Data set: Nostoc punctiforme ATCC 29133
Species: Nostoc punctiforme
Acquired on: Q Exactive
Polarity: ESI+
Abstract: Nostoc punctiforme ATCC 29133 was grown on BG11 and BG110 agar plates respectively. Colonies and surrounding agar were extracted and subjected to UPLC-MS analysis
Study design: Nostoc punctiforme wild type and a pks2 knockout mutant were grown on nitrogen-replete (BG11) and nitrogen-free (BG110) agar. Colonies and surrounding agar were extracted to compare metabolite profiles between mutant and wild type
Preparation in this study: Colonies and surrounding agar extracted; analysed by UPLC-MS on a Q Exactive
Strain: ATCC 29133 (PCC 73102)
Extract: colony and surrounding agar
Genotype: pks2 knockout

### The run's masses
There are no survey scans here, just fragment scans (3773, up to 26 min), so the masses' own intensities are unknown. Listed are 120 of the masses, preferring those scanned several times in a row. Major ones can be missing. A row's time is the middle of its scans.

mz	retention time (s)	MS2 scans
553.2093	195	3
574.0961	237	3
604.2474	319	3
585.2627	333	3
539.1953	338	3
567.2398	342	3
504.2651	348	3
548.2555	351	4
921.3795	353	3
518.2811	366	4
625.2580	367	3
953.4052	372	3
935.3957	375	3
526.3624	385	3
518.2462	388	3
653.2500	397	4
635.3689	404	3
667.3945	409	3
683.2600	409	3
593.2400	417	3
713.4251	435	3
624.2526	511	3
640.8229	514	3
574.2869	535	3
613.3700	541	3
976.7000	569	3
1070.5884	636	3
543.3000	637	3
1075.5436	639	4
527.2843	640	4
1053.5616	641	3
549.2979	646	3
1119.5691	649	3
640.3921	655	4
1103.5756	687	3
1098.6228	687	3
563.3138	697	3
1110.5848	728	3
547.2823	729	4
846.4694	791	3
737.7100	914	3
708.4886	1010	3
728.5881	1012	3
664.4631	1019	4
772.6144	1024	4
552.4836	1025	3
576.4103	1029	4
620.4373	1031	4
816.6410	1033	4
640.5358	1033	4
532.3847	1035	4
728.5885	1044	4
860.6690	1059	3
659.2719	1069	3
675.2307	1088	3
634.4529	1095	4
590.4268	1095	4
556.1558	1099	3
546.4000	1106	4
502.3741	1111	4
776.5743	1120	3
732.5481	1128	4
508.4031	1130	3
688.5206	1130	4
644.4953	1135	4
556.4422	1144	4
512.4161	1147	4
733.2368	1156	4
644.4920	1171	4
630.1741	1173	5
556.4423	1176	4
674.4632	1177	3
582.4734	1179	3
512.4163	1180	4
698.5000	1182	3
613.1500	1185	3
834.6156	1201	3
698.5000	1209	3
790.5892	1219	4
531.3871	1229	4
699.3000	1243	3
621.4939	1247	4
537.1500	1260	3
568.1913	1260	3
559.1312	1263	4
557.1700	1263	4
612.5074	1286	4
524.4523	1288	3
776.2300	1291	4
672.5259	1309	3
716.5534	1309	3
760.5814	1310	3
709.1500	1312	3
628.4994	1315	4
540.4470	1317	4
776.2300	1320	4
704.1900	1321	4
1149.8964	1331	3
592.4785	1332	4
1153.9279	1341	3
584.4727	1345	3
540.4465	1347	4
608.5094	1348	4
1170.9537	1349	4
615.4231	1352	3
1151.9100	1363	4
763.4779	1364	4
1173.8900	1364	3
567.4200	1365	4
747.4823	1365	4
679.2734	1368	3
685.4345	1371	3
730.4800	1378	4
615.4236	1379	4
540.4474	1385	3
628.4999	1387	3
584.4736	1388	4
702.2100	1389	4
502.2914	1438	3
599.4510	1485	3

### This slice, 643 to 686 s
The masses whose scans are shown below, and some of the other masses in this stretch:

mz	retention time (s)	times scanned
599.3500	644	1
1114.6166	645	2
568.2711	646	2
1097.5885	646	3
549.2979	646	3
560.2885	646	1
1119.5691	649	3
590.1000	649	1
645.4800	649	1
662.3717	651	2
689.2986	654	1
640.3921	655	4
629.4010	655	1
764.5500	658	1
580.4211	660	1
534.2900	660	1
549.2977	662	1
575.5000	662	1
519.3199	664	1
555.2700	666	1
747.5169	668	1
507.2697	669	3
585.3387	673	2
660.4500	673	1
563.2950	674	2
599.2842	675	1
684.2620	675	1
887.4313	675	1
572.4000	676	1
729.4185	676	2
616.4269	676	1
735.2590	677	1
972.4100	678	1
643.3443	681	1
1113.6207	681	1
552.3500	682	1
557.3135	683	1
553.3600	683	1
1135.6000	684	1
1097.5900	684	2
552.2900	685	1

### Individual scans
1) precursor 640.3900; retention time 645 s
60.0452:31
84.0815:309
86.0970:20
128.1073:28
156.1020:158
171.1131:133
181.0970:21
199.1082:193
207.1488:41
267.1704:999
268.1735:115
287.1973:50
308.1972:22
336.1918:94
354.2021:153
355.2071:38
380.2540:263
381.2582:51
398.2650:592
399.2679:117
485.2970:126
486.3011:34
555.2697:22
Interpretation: Best ion formula, uncertain: C31H54N5O9+. Estimated probability 0.65.
Peaks:
  84.0815: C5H10N+
  156.1020: C8H14NO2+
  171.1131: C8H15N2O2+
  199.1082: C9H15N2O3+
  287.1973: C14H27N2O4+
  485.2970: C23H41N4O7+

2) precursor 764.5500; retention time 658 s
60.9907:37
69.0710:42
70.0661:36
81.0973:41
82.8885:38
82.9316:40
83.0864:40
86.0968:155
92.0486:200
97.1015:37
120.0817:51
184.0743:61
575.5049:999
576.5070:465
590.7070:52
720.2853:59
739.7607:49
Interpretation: Best ion formula, uncertain: C40H79NO10P+.
Peaks:
  69.0710: C5H9+
  83.0864: C6H11+
  184.0743: C5H15NO4P+
  575.5049: C37H67O4+

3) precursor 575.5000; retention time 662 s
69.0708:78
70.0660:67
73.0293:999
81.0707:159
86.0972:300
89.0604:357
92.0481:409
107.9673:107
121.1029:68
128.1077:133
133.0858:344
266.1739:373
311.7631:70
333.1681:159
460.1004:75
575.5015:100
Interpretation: By mass alone: 121.1029 C9H13+, 89.0604 C4H9O2+, 86.0972 C5H12N+, 81.0707 C6H9+, 73.0293 C3H5O2+, 70.0660 C4H8N+, 69.0708 C5H9+. Possible markers: 89.0604 (polyethylene glycol unit), 86.0972 (leucine or isoleucine immonium).

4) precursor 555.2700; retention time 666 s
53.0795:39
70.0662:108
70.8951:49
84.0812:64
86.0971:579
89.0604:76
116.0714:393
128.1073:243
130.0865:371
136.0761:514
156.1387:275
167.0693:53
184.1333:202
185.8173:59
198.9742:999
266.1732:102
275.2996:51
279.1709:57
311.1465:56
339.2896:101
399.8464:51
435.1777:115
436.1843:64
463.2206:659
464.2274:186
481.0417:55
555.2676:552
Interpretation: By mass alone: 116.0714 C5H10NO2+, 89.0604 C4H9O2+, 86.0971 C5H12N+, 84.0812 C5H10N+, 70.0662 C4H8N+. Possible markers: 86.0971 (leucine or isoleucine immonium).

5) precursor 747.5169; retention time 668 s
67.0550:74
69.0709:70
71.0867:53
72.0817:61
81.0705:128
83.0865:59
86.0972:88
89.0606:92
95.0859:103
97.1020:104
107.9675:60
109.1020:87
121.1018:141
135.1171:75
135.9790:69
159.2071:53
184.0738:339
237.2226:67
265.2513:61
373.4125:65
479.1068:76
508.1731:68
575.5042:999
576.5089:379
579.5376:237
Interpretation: By mass alone: 135.1171 C10H15+, 121.1018 C9H13+, 109.1020 C8H13+, 97.1020 C7H13+, 95.0859 C7H11+, 89.0606 C4H9O2+, 86.0972 C5H12N+, 83.0865 C6H11+, 81.0705 C6H9+, 72.0817 C4H10N+, 71.0867 C5H11+, 69.0709 C5H9+, 67.0550 C5H7+.

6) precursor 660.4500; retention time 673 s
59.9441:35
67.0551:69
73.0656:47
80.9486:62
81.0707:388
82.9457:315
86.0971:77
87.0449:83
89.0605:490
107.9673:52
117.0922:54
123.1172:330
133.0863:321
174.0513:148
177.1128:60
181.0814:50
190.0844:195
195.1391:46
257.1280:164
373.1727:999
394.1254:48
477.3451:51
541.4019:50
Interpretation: Tentative formulas, best first: C35H66NO8S+ 0.29. By mass alone: 123.1172 C9H15+, 117.0922 C6H13O2+, 89.0605 C4H9O2+, 87.0449 C4H7O2+, 86.0971 C5H12N+, 81.0707 C6H9+, 67.0551 C5H7+. Possible markers: 89.0605 (polyethylene glycol unit).

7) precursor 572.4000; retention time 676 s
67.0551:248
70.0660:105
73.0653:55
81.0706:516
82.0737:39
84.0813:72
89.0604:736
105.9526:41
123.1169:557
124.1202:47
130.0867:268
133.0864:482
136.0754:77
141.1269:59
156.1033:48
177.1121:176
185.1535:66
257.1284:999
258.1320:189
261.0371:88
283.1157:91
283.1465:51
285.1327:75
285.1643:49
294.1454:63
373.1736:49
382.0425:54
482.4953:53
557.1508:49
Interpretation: By mass alone: 123.1169 C9H15+, 89.0604 C4H9O2+, 84.0813 C5H10N+, 81.0706 C6H9+, 70.0660 C4H8N+, 67.0551 C5H7+. Possible markers: 89.0604 (polyethylene glycol unit).

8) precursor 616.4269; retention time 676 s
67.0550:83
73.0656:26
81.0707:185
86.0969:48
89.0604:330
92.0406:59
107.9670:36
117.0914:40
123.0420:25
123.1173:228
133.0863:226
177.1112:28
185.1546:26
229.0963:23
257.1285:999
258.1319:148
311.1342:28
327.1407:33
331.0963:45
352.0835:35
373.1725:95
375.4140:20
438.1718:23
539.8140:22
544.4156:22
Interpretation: By mass alone: 123.1173 C9H15+, 89.0604 C4H9O2+, 81.0707 C6H9+, 67.0550 C5H7+. Possible markers: 89.0604 (polyethylene glycol unit).

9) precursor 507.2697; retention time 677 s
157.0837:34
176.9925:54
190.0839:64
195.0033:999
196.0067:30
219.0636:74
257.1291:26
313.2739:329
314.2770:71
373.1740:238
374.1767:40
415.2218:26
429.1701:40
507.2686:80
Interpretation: Likely the lipid LPG 16:0 (C22H45O9P, [M+Na]+). Estimated probability 0.82.
Peaks:
  176.9925: C3H7NaO5P+
  195.0033: C3H9NaO6P+
  313.2739: C19H37O3+
  507.2686: C22H45NaO9P+ (precursor)

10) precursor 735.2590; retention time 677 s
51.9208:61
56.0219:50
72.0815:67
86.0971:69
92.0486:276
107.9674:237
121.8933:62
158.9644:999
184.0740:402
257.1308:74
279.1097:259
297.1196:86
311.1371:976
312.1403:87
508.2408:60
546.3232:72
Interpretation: By mass alone: 86.0971 C5H12N+, 72.0815 C4H10N+.

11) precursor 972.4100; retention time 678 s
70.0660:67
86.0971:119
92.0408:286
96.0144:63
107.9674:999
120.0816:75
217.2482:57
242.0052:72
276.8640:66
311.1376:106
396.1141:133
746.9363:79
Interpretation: By mass alone: 120.0816 C8H10N+, 86.0971 C5H12N+, 70.0660 C4H8N+.

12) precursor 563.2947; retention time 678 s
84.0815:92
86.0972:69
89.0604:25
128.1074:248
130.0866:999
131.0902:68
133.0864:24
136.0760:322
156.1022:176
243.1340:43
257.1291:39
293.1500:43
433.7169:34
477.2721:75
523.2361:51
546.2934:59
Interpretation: By mass alone: 86.0972 C5H12N+, 84.0815 C5H10N+.

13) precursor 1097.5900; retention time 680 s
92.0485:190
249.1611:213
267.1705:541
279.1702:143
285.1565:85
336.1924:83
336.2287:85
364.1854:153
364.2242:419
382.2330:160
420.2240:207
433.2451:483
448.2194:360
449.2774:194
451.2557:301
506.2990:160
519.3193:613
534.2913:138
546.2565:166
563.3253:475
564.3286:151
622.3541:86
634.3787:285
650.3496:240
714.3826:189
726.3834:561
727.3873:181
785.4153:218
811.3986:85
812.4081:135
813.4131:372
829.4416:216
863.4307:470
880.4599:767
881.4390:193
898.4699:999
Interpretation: C53H81N10O15+; most likely C53H80N10O15 as [M+H]+. No structure assigned. Estimated probability 0.85. Class: Peptidomimetics.
Peaks:
  249.1611: C14H21N2O2+

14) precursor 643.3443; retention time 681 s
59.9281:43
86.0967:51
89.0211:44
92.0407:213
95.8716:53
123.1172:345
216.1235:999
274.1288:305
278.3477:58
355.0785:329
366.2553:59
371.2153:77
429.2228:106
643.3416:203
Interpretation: By mass alone: 123.1172 C9H15+, 86.0967 C5H12N+.

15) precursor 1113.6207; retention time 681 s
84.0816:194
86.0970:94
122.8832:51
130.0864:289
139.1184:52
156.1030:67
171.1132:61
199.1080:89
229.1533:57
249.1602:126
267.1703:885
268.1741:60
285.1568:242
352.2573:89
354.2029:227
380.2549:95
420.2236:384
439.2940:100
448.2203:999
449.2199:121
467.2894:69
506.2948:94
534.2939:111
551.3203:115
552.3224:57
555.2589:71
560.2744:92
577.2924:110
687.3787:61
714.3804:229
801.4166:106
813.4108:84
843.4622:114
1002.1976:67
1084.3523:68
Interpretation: By mass alone: 86.0970 C5H12N+, 84.0816 C5H10N+. Possible markers: 84.0816 (lysine or pipecolate immonium).

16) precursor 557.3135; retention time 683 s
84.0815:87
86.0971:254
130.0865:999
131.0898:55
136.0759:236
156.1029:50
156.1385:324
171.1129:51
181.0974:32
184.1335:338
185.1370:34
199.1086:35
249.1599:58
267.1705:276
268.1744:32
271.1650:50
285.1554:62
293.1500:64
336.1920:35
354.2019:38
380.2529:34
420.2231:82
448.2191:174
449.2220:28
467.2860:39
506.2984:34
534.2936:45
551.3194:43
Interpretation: By mass alone: 86.0971 C5H12N+, 84.0815 C5H10N+. Possible markers: 86.0971 (leucine or isoleucine immonium).

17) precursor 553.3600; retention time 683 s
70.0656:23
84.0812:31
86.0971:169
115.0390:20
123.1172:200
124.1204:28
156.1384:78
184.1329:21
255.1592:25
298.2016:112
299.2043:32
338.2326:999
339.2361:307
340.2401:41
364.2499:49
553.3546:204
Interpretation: By mass alone: 123.1172 C9H15+, 86.0971 C5H12N+.

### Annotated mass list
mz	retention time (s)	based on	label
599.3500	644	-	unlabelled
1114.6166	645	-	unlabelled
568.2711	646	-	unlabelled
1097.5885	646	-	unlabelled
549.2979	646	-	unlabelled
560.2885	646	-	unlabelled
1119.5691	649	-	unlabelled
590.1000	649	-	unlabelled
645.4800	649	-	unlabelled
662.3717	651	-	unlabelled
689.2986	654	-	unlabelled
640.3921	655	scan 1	tentatively C31H54N5O9+
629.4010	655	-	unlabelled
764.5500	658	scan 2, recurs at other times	tentatively C40H79NO10P+ (perhaps background, or a peak's tail)
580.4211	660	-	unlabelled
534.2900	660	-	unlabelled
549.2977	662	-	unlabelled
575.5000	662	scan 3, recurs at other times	unlabelled (perhaps background, or a peak's tail)
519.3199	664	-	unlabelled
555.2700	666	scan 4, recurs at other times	unlabelled (perhaps background, or a peak's tail)
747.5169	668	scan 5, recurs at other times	unlabelled (perhaps background, or a peak's tail)
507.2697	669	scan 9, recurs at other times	likely LPG 16:0, C22H45O9P [M+Na]+ (perhaps background, or a peak's tail)
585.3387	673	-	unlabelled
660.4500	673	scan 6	unlabelled
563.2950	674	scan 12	unlabelled
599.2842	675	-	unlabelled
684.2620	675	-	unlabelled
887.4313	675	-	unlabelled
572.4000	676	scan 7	unlabelled
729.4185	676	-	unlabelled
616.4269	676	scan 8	unlabelled
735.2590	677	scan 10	unlabelled
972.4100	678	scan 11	unlabelled
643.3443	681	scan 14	unlabelled
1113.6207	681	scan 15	unlabelled
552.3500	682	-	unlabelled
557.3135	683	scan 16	unlabelled
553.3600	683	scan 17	unlabelled
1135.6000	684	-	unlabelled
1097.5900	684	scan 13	probably C53H80N10O15 [M+H]+
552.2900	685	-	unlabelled